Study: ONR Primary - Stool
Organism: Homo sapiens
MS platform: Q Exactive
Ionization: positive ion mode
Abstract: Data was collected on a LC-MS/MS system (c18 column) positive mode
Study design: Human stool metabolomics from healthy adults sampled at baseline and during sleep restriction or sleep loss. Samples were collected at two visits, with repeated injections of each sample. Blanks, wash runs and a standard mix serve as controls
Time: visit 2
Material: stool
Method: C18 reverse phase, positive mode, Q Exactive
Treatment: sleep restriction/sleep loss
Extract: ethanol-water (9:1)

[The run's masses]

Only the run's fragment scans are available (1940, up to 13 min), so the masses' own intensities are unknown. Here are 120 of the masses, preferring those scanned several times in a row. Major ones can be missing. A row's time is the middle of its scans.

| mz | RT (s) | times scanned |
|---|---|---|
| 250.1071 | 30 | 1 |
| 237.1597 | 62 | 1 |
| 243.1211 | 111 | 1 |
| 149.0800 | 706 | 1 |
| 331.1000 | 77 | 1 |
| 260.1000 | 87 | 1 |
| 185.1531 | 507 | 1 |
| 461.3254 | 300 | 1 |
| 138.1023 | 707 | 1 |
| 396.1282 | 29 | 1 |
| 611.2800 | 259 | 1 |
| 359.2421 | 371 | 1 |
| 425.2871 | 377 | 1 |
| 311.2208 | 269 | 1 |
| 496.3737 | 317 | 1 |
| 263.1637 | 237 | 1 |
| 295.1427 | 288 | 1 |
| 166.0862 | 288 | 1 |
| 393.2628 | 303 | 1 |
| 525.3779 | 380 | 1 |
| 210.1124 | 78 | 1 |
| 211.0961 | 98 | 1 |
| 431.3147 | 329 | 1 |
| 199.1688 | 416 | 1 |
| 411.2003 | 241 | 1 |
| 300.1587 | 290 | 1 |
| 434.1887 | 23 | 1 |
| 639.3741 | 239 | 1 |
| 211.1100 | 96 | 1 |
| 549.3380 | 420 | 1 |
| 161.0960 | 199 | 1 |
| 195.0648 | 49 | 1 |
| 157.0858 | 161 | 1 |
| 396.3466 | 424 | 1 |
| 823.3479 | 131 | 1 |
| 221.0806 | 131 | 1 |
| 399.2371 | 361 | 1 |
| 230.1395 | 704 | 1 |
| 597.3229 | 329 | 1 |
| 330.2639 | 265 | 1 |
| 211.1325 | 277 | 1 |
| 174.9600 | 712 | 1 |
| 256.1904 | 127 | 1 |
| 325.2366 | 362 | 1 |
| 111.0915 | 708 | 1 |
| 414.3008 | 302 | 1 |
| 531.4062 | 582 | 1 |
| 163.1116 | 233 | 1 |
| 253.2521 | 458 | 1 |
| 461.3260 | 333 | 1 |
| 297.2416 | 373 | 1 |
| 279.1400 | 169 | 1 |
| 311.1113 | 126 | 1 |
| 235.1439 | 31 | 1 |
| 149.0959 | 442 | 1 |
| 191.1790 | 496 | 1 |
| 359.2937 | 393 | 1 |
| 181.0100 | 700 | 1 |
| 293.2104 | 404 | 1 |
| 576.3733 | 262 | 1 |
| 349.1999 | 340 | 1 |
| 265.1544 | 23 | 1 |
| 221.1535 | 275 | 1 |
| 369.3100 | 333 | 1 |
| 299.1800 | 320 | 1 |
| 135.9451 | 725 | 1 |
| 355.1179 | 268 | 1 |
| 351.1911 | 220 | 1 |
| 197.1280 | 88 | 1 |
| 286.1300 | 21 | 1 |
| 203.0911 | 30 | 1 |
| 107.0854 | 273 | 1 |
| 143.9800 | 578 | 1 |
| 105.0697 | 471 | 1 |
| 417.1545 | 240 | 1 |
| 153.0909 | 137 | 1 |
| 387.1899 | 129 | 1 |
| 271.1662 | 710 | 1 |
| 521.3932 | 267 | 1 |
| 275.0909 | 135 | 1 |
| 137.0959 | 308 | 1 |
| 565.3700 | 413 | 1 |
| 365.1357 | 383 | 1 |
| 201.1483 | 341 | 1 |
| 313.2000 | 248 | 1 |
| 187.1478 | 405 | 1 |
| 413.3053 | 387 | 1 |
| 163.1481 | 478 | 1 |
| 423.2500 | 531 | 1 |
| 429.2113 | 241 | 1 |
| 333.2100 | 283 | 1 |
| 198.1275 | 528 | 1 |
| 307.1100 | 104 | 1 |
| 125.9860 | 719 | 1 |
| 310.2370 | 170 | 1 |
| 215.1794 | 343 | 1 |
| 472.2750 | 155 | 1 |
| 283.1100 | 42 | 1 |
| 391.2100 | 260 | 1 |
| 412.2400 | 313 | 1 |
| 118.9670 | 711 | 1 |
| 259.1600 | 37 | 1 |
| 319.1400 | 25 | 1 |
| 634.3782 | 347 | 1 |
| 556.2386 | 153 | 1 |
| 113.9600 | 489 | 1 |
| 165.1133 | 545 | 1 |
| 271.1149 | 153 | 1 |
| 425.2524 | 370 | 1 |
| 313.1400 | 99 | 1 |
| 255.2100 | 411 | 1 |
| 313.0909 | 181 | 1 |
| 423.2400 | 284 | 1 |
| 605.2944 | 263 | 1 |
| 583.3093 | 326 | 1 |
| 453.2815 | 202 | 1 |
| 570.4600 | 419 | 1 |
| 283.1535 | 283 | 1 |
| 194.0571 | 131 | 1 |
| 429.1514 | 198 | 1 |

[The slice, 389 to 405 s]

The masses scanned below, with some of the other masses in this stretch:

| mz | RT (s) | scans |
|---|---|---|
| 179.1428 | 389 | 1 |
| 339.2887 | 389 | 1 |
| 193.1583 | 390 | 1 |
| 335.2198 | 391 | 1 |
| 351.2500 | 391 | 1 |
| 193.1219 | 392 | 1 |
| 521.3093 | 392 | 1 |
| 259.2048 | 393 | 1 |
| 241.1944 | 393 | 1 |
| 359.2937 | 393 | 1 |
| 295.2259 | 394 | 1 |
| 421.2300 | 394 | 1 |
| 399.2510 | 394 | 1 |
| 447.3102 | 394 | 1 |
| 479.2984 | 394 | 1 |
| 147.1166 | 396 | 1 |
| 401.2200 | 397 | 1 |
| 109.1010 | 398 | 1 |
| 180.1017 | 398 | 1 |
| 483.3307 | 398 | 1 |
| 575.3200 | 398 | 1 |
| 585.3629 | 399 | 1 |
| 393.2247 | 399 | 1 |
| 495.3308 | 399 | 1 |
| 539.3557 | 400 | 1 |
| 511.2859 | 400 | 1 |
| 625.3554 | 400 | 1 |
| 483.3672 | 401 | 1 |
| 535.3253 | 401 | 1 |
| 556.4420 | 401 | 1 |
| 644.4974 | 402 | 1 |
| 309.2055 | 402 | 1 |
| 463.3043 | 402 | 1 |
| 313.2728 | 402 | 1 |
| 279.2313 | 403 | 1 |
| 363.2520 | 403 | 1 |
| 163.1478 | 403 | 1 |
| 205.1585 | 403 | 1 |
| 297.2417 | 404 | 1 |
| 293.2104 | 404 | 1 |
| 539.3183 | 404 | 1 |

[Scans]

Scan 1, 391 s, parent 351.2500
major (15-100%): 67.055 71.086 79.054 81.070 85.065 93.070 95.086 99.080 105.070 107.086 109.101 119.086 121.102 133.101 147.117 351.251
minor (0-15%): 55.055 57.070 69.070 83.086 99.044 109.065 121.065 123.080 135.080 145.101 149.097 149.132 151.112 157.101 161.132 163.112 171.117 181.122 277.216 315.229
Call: Tentative composition C21H35O4+. Confidence 0.80.
Peak formulas, by exact mass: 351.251 = precursor; 277.216 = C18H29O2+ (loss of C3H6O2); 181.122 = C11H17O2+ (loss of C10H18O2); 171.117 = C13H15+; 163.112 = C11H15O+ (loss of C10H20O3); 161.132 = C12H17+ (loss of C9H18O4); 157.101 = C12H13+; 151.112 = C10H15O+; 149.132 = C11H17+; 149.097 = C10H13O+; 147.117 = C11H15+; 145.101 = C11H13+; 135.080 = C9H11O+; 133.101 = C10H13+; 123.080 = C8H11O+; 121.065 = C8H9O+; 119.086 = C9H11+; 109.101 = C8H13+; 109.065 = C7H9O+; 107.086 = C8H11+; 105.070 = C8H9+; 99.080 = C6H11O+; 99.044 = C5H7O2+; 95.086 = C7H11+; 93.070 = C7H9+; 85.065 = C5H9O+; 83.086 = C6H11+; 81.070 = C6H9+; 79.054 = C6H7+; 71.086 = C5H11+; 69.070 = C5H9+; 67.055 = C5H7+; 57.070 = C4H9+; 55.055 = C4H7+

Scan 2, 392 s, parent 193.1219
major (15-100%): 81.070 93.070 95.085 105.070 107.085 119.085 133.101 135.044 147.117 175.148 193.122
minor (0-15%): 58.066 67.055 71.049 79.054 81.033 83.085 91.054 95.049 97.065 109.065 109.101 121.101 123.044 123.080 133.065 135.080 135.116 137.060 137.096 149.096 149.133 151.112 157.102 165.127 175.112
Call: Composition C12H17O2+; not identified further. Confidence 1.00.
Peak formulas, by exact mass: 193.122 = precursor; 175.112 = C12H15O+ (loss of H2O); 165.127 = C11H17O+ (loss of CO); 157.102 = C12H13+ (loss of 2 H2O); 151.112 = C10H15O+ (loss of C2H2O); 149.133 = C11H17+ (loss of CO2); 149.096 = C10H13O+ (loss of C2H4O); 147.117 = C11H15+ (loss of CH2O2); 137.096 = C9H13O+ (loss of C3H4O); 137.060 = C8H9O2+ (loss of C4H8); 135.116 = C10H15+ (loss of C2H2O2); 135.080 = C9H11O+ (loss of C3H6O); 135.044 = C8H7O2+ (loss of C4H10); 133.101 = C10H13+ (loss of C2H4O2); 133.065 = C9H9O+ (loss of C3H8O); 123.080 = C8H11O+ (loss of C4H6O); 123.044 = C7H7O2+ (loss of C5H10); 119.085 = C9H11+ (loss of C3H6O2); 109.101 = C8H13+ (loss of C4H4O2); 109.065 = C7H9O+ (loss of C5H8O); 107.085 = C8H11+ (loss of C4H6O2); 105.070 = C8H9+ (loss of C4H8O2); 97.065 = C6H9O+ (loss of C6H8O); 95.085 = C7H11+ (loss of C5H6O2); 95.049 = C6H7O+ (loss of C6H10O); 93.070 = C7H9+ (loss of C5H8O2); 91.054 = C7H7+ (loss of C5H10O2); 83.085 = C6H11+ (loss of C6H6O2); 81.070 = C6H9+ (loss of C6H8O2); 81.033 = C5H5O+ (loss of C7H12O); 79.054 = C6H7+ (loss of C6H10O2); 71.049 = C4H7O+ (loss of C8H10O); 67.055 = C5H7+ (loss of C7H10O2)

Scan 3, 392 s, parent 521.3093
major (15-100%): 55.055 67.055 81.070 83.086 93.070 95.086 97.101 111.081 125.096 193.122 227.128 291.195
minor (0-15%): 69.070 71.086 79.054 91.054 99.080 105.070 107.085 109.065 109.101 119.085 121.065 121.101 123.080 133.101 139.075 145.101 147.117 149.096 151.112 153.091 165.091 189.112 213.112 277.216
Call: Candidate ion formulas, none certain: C29H45O8+ 0.76. If C29H45O8+: peaks explained: 291.195 C18H27O3+, 277.216 C18H29O2+, 227.128 C12H19O4+, 213.112 C11H17O4+, 193.122 C12H17O2+, 189.112 C9H17O4+, 165.091 C10H13O2+, 153.091 C9H13O2+, 151.112 C10H15O+, 149.096 C10H13O+, 147.117 C11H15+, 145.101 C11H13+, 139.075 C8H11O2+, 133.101 C10H13+, 125.096 C8H13O+, 123.080 C8H11O+, 121.065 C8H9O+, 119.085 C9H11+, 111.081 C7H11O+, 109.101 C8H13+, 109.065 C7H9O+, 107.085 C8H11+, 105.070 C8H9+, 99.080 C6H11O+, 97.101 C7H13+, 95.086 C7H11+, 93.070 C7H9+, 91.054 C7H7+, 83.086 C6H11+, 81.070 C6H9+, 79.054 C6H7+, 71.086 C5H11+, 69.070 C5H9+, 67.055 C5H7+, 55.055 C4H7+. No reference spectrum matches.

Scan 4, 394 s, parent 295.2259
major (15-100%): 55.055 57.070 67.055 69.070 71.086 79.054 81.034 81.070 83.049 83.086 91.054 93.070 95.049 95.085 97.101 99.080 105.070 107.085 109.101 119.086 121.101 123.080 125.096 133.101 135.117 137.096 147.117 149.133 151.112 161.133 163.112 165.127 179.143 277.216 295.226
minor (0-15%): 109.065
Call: Composition C18H31O3+; not identified further. Confidence 1.00.
Peak formulas, by exact mass: 295.226 = precursor; 277.216 = C18H29O2+ (loss of H2O); 179.143 = C12H19O+ (loss of C6H12O2); 165.127 = C11H17O+ (loss of C7H14O2); 163.112 = C11H15O+ (loss of C7H16O2); 161.133 = C12H17+ (loss of C6H14O3); 151.112 = C10H15O+ (loss of C8H16O2); 149.133 = C11H17+ (loss of C7H14O3); 147.117 = C11H15+ (loss of C7H16O3); 137.096 = C9H13O+ (loss of C9H18O2); 135.117 = C10H15+ (loss of C8H16O3); 133.101 = C10H13+ (loss of C8H18O3); 125.096 = C8H13O+ (loss of C10H18O2); 123.080 = C8H11O+ (loss of C10H20O2); 119.086 = C9H11+ (loss of C9H20O3); 109.101 = C8H13+ (loss of C10H18O3); 109.065 = C7H9O+ (loss of C11H22O2); 107.085 = C8H11+ (loss of C10H20O3); 105.070 = C8H9+ (loss of C10H22O3); 99.080 = C6H11O+ (loss of C12H20O2); 97.101 = C7H13+ (loss of C11H18O3); 95.085 = C7H11+; 95.049 = C6H7O+; 93.070 = C7H9+; 91.054 = C7H7+; 83.086 = C6H11+; 83.049 = C5H7O+; 81.070 = C6H9+; 81.034 = C5H5O+; 79.054 = C6H7+; 71.086 = C5H11+; 69.070 = C5H9+; 67.055 = C5H7+; 57.070 = C4H9+; 55.055 = C4H7+

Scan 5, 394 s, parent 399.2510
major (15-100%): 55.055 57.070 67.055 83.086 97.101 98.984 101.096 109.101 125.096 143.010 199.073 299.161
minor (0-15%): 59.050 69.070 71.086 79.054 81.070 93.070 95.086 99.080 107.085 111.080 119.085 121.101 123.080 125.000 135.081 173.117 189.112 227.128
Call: Tentatively Tri(butoxyethyl)phosphate, CCCCOCCOP(=O)(OCCOCCCC)OCCOCCCC (C18H39O7P, [M+H]+). Confidence 0.67.
Structure candidates for C18H39O7P [M+H]+, most likely first: 67% Tri(butoxyethyl)phosphate, CCCCOCCOP(=O)(OCCOCCCC)OCCOCCCC; 3% tris[2-(2-methylpropoxy)ethyl] phosphate, CC(C)COCCOP(=O)(OCCOCC(C)C)OCCOCC(C)C; 3% tris(2-butan-2-yloxyethyl) phosphate, CCC(C)OCCOP(=O)(OCCOC(C)CC)OCCOC(C)CC; 27% something else
Peak formulas, by exact mass: 299.161 = C12H28O6P+ (loss of C6H12O); 199.073 = C6H16O5P+; 189.112 = C9H17O4+; 173.117 = C9H17O3+; 143.010 = C2H8O5P+; 135.081 = C9H11O+; 125.096 = C8H13O+; 125.000 = C2H6O4P+; 123.080 = C8H11O+; 119.085 = C9H11+; 111.080 = C7H11O+; 109.101 = C8H13+; 107.085 = C8H11+; 101.096 = C6H13O+; 99.080 = C6H11O+; 98.984 = H4O4P+; 97.101 = C7H13+; 95.086 = C7H11+; 93.070 = C7H9+; 83.086 = C6H11+; 81.070 = C6H9+; 79.054 = C6H7+; 71.086 = C5H11+; 69.070 = C5H9+; 67.055 = C5H7+; 59.050 = C3H7O+; 57.070 = C4H9+; 55.055 = C4H7+

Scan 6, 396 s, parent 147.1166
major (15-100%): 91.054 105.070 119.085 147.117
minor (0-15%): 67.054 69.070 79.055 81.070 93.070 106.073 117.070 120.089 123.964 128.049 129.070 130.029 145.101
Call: Composition C11H15+; not identified further. Confidence 1.00.
Peak formulas, by exact mass: 147.117 = precursor; 119.085 = C9H11+ (loss of C2H4); 117.070 = C9H9+ (loss of C2H6); 105.070 = C8H9+ (loss of C3H6); 93.070 = C7H9+ (loss of C4H6); 91.054 = C7H7+ (loss of C4H8); 81.070 = C6H9+ (loss of C5H6); 79.055 = C6H7+ (loss of C5H8); 67.054 = C5H7+ (loss of C6H8)

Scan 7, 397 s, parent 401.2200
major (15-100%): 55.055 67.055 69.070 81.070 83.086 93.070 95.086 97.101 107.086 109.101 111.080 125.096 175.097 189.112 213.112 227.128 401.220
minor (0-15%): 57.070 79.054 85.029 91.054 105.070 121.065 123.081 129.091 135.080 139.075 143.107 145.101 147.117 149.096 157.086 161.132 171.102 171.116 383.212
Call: Low-mass fragments fit 171.102 C9H15O3+, 157.086 C8H13O3+, 149.096 C10H13O+, 147.117 C11H15+, 143.107 C8H15O2+, 135.080 C9H11O+, 125.096 C8H13O+, 111.080 C7H11O+, 109.101 C8H13+, 107.086 C8H11+, 105.070 C8H9+, 97.101 C7H13+, 95.086 C7H11+, 93.070 C7H9+, 91.054 C7H7+, 85.029 C4H5O2+, 83.086 C6H11+, 81.070 C6H9+, 79.054 C6H7+, 69.070 C5H9+, 67.055 C5H7+, 57.070 C4H9+, 55.055 C4H7+. No confident formula. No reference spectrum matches.

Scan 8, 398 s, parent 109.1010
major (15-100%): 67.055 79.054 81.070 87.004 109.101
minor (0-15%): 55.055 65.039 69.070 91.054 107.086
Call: Composition C8H13+; not identified further. May be an in-source fragment. Confidence 1.00.
Peak formulas, by exact mass: 109.101 = precursor; 81.070 = C6H9+ (loss of C2H4); 79.054 = C6H7+ (loss of C2H6); 67.055 = C5H7+ (loss of C3H6); 55.055 = C4H7+ (loss of C4H6)

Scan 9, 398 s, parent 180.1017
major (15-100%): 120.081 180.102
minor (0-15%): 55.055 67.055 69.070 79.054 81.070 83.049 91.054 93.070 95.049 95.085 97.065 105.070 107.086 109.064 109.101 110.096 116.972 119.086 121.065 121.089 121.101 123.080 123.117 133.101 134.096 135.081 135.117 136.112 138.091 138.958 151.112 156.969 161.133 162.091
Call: Tentative composition C10H14NO2+. Confidence 0.85.
Peak formulas, by exact mass: 180.102 = precursor; 162.091 = C10H12NO+ (loss of H2O); 138.091 = C8H12NO+ (loss of C2H2O); 136.112 = C9H14N+ (loss of CO2); 135.081 = C9H11O+ (loss of CH3NO); 134.096 = C9H12N+ (loss of CH2O2); 123.080 = C8H11O+ (loss of C2H3NO); 121.065 = C8H9O+ (loss of C2H5NO); 120.081 = C8H10N+ (loss of C2H4O2); 119.086 = C9H11+ (loss of CH3NO2); 110.096 = C7H12N+ (loss of C3H2O2); 109.101 = C8H13+ (loss of C2HNO2); 109.064 = C7H9O+ (loss of C3H5NO); 107.086 = C8H11+ (loss of C2H3NO2); 105.070 = C8H9+ (loss of C2H5NO2); 97.065 = C6H9O+ (loss of C4H5NO); 95.085 = C7H11+ (loss of C3H3NO2); 95.049 = C6H7O+ (loss of C4H7NO); 93.070 = C7H9+ (loss of C3H5NO2); 91.054 = C7H7+ (loss of C3H7NO2); 83.049 = C5H7O+ (loss of C5H7NO); 81.070 = C6H9+ (loss of C4H5NO2); 79.054 = C6H7+ (loss of C4H7NO2); 69.070 = C5H9+ (loss of C5H5NO2); 67.055 = C5H7+ (loss of C5H7NO2); 55.055 = C4H7+ (loss of C6H7NO2)

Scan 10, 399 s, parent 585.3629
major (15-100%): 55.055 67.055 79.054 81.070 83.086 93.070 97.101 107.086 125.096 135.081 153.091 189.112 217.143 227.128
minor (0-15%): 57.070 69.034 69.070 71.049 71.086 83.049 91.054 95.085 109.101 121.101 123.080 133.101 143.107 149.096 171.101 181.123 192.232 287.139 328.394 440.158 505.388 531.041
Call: Candidate ion formulas, none certain: C31H53O10+ 0.81. If C31H53O10+: fragment formulas: 227.128 C12H19O4+, 217.143 C11H21O4+, 189.112 C9H17O4+, 171.101 C9H15O3+, 153.091 C9H13O2+, 149.096 C10H13O+, 143.107 C8H15O2+, 135.081 C9H11O+, 133.101 C10H13+, 125.096 C8H13O+, 123.080 C8H11O+, 109.101 C8H13+, 107.086 C8H11+, 97.101 C7H13+, 95.085 C7H11+, 93.070 C7H9+, 91.054 C7H7+, 83.086 C6H11+, 83.049 C5H7O+, 81.070 C6H9+, 79.054 C6H7+, 71.086 C5H11+, 71.049 C4H7O+, 69.070 C5H9+, 69.034 C4H5O+, 67.055 C5H7+, 57.070 C4H9+, 55.055 C4H7+. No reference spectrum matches.

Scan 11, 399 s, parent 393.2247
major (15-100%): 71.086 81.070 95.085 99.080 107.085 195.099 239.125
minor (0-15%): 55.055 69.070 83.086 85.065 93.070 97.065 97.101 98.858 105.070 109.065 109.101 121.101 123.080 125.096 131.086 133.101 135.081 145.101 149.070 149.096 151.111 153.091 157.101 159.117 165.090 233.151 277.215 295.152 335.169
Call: Tentative composition C20H34NaO6+. Confidence 0.59.
Peak formulas, by exact mass: 295.152 = C14H24NaO5+ (loss of C6H10O); 277.215 = C18H29O2+ (loss of C2H5NaO4); 239.125 = C11H20NaO4+ (loss of C9H14O2); 233.151 = C13H22NaO2+ (loss of C7H12O4); 195.099 = C9H16NaO3+ (loss of C11H18O3); 165.090 = C10H13O2+; 159.117 = C12H15+; 157.101 = C12H13+; 153.091 = C9H13O2+; 151.111 = C10H15O+; 149.096 = C10H13O+; 145.101 = C11H13+; 135.081 = C9H11O+; 133.101 = C10H13+; 131.086 = C10H11+; 125.096 = C8H13O+; 123.080 = C8H11O+; 109.101 = C8H13+; 109.065 = C7H9O+; 107.085 = C8H11+; 105.070 = C8H9+; 99.080 = C6H11O+; 97.101 = C7H13+; 97.065 = C6H9O+; 95.085 = C7H11+; 93.070 = C7H9+; 85.065 = C5H9O+; 83.086 = C6H11+; 81.070 = C6H9+; 71.086 = C5H11+; 69.070 = C5H9+; 55.055 = C4H7+

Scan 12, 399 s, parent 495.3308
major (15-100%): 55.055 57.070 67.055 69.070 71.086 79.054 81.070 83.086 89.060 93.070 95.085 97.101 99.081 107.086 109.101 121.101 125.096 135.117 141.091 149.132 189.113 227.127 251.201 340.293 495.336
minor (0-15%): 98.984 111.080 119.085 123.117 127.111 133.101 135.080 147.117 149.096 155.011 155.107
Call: Candidate ion formulas, none certain: C28H47O7+ 0.88. The first would be C28H46O7 as [M+H]+. If C28H47O7+: assigned product ions: 251.201 C16H27O2+, 227.127 C12H19O4+, 189.113 C9H17O4+, 155.107 C9H15O2+, 149.132 C11H17+, 149.096 C10H13O+, 147.117 C11H15+, 141.091 C8H13O2+, 135.117 C10H15+, 135.080 C9H11O+, 133.101 C10H13+, 127.111 C8H15O+, 125.096 C8H13O+, 123.117 C9H15+, 119.085 C9H11+, 111.080 C7H11O+, 109.101 C8H13+, 107.086 C8H11+, 99.081 C6H11O+, 97.101 C7H13+, 95.085 C7H11+, 93.070 C7H9+, 83.086 C6H11+, 81.070 C6H9+, 79.054 C6H7+, 71.086 C5H11+, 69.070 C5H9+, 67.055 C5H7+, 57.070 C4H9+, 55.055 C4H7+. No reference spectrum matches. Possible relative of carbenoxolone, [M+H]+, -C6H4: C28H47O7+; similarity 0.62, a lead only.

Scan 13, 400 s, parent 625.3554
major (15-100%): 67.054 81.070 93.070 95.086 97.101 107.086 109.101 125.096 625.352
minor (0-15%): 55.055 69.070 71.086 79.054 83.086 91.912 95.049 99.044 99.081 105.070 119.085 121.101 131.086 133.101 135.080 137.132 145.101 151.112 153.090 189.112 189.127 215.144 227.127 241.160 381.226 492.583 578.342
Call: Low-mass fragments fit 151.112 C10H15O+, 145.101 C11H13+, 137.132 C10H17+, 135.080 C9H11O+, 133.101 C10H13+, 131.086 C10H11+, 125.096 C8H13O+, 119.085 C9H11+, 109.101 C8H13+, 107.086 C8H11+, 105.070 C8H9+, 99.081 C6H11O+, 99.044 C5H7O2+, 97.101 C7H13+, 95.086 C7H11+, 95.049 C6H7O+, 93.070 C7H9+, 83.086 C6H11+, 81.070 C6H9+, 79.054 C6H7+, 71.086 C5H11+, 69.070 C5H9+, 67.054 C5H7+, 55.055 C4H7+. Candidate ion formulas, none certain: C33H53O11+ 0.18. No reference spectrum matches.

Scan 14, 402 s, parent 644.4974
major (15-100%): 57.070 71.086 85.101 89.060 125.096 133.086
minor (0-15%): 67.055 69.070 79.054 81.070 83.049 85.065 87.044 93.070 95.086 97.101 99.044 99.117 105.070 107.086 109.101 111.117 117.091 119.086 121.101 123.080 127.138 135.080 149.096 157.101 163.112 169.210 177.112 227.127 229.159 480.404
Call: Low-mass fragments fit 163.112 C11H15O+, 135.080 C9H11O+, 133.086 C6H13O3+, 125.096 C8H13O+, 117.091 C6H13O2+, 111.117 C8H15+, 109.101 C8H13+, 107.086 C8H11+, 97.101 C7H13+, 95.086 C7H11+, 89.060 C4H9O2+, 87.044 C4H7O2+, 85.101 C6H13+, 81.070 C6H9+, 71.086 C5H11+, 57.070 C4H9+. No confident formula. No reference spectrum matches.

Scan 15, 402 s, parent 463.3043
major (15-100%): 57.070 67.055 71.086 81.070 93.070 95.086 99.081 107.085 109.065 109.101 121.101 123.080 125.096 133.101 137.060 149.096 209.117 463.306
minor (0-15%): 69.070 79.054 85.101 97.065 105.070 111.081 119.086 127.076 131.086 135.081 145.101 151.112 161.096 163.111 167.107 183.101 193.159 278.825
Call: Tentative composition C27H43O6+. A better scan would help confirm this. Confidence 0.84.
Peak formulas, by exact mass: 463.306 = precursor; 209.117 = C12H17O3+; 193.159 = C13H21O+; 183.101 = C10H15O3+; 167.107 = C10H15O2+; 163.111 = C11H15O+; 161.096 = C11H13O+; 151.112 = C10H15O+; 149.096 = C10H13O+; 145.101 = C11H13+; 137.060 = C8H9O2+; 135.081 = C9H11O+; 133.101 = C10H13+; 131.086 = C10H11+; 127.076 = C7H11O2+; 125.096 = C8H13O+; 123.080 = C8H11O+; 119.086 = C9H11+; 111.081 = C7H11O+; 109.101 = C8H13+; 109.065 = C7H9O+; 107.085 = C8H11+; 105.070 = C8H9+; 99.081 = C6H11O+; 97.065 = C6H9O+; 95.086 = C7H11+; 93.070 = C7H9+; 85.101 = C6H13+; 81.070 = C6H9+; 79.054 = C6H7+; 71.086 = C5H11+; 69.070 = C5H9+; 67.055 = C5H7+; 57.070 = C4H9+

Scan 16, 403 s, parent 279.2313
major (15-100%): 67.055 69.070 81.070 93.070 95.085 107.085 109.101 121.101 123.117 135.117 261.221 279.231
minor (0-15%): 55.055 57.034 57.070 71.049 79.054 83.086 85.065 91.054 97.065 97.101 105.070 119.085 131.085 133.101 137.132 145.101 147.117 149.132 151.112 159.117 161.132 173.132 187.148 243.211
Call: Composition C18H31O2+; not identified further. Confidence 1.00. Likely class: Fatty Acyls.
Peak formulas, by exact mass: 279.231 = precursor; 261.221 = C18H29O+ (loss of H2O); 243.211 = C18H27+ (loss of 2 H2O); 161.132 = C12H17+ (loss of C6H14O2); 151.112 = C10H15O+ (loss of C8H16O); 149.132 = C11H17+ (loss of C7H14O2); 147.117 = C11H15+ (loss of C7H16O2); 145.101 = C11H13+; 137.132 = C10H17+ (loss of C8H14O2); 135.117 = C10H15+ (loss of C8H16O2); 133.101 = C10H13+ (loss of C8H18O2); 131.085 = C10H11+; 123.117 = C9H15+ (loss of C9H16O2); 119.085 = C9H11+ (loss of C9H20O2); 109.101 = C8H13+ (loss of C10H18O2); 107.085 = C8H11+ (loss of C10H20O2); 105.070 = C8H9+ (loss of C10H22O2); 97.101 = C7H13+ (loss of C11H18O2); 97.065 = C6H9O+ (loss of C12H22O); 95.085 = C7H11+ (loss of C11H20O2); 93.070 = C7H9+ (loss of C11H22O2); 91.054 = C7H7+ (loss of C11H24O2); 85.065 = C5H9O+ (loss of C13H22O); 83.086 = C6H11+ (loss of C12H20O2); 81.070 = C6H9+ (loss of C12H22O2); 79.054 = C6H7+; 71.049 = C4H7O+; 69.070 = C5H9+; 67.055 = C5H7+; 57.070 = C4H9+; 57.034 = C3H5O+; 55.055 = C4H7+

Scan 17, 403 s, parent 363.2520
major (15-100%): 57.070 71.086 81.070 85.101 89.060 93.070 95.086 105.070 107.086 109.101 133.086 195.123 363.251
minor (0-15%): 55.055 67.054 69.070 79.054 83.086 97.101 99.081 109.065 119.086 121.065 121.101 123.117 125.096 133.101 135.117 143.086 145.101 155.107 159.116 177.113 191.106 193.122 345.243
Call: Tentative composition C20H36NaO4+. Confidence 0.62.
Peak formulas, by exact mass: 363.251 = precursor; 193.122 = C12H17O2+; 191.106 = C12H15O2+; 159.116 = C12H15+; 155.107 = C9H15O2+; 145.101 = C11H13+; 143.086 = C11H11+; 135.117 = C10H15+; 133.101 = C10H13+; 125.096 = C8H13O+; 123.117 = C9H15+; 121.065 = C8H9O+; 119.086 = C9H11+; 109.101 = C8H13+; 109.065 = C7H9O+; 107.086 = C8H11+; 105.070 = C8H9+; 99.081 = C6H11O+; 97.101 = C7H13+; 95.086 = C7H11+; 93.070 = C7H9+; 85.101 = C6H13+; 83.086 = C6H11+; 81.070 = C6H9+; 79.054 = C6H7+; 71.086 = C5H11+; 69.070 = C5H9+; 67.054 = C5H7+; 57.070 = C4H9+; 55.055 = C4H7+

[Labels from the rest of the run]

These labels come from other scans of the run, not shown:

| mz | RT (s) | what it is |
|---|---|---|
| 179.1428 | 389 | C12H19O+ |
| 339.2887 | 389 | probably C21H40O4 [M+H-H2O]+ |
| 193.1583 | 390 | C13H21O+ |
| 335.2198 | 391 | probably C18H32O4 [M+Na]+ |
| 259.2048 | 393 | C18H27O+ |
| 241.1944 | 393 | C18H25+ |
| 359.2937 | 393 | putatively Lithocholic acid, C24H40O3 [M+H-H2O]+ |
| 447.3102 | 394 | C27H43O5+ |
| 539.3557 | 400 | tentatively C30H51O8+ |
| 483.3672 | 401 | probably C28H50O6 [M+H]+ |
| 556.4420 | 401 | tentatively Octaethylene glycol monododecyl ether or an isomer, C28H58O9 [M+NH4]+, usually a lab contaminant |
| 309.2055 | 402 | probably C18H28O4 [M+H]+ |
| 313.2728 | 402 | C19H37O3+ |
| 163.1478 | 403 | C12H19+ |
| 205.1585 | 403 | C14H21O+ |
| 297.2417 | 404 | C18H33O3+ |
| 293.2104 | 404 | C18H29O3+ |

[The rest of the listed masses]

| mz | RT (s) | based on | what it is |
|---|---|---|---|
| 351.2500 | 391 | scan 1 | tentatively C21H35O4+ |
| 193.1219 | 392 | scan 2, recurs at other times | C12H17O2+ (perhaps background, or a peak's tail) |
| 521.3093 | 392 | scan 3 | unknown |
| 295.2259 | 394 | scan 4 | C18H31O3+ |
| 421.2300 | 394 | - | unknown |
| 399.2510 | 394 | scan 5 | tentatively Tri(butoxyethyl)phosphate, C18H39O7P [M+H]+, usually a lab contaminant |
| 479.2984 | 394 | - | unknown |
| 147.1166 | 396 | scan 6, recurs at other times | C11H15+ (perhaps background, or a peak's tail) |
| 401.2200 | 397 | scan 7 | unknown |
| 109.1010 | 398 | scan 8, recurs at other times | C8H13+ (perhaps background, or a peak's tail) |
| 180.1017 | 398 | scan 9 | tentatively C10H14NO2+ |
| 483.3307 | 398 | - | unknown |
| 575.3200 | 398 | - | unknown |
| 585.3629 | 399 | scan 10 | unknown |
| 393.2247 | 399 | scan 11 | tentatively C20H34NaO6+ |
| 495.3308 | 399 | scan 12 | unknown |
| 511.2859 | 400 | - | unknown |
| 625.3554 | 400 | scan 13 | unknown |
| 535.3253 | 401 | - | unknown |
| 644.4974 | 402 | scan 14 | unknown |
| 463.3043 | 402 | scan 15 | tentatively C27H43O6+ |
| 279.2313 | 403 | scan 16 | C18H31O2+ |
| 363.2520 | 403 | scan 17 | tentatively C20H36NaO4+ |
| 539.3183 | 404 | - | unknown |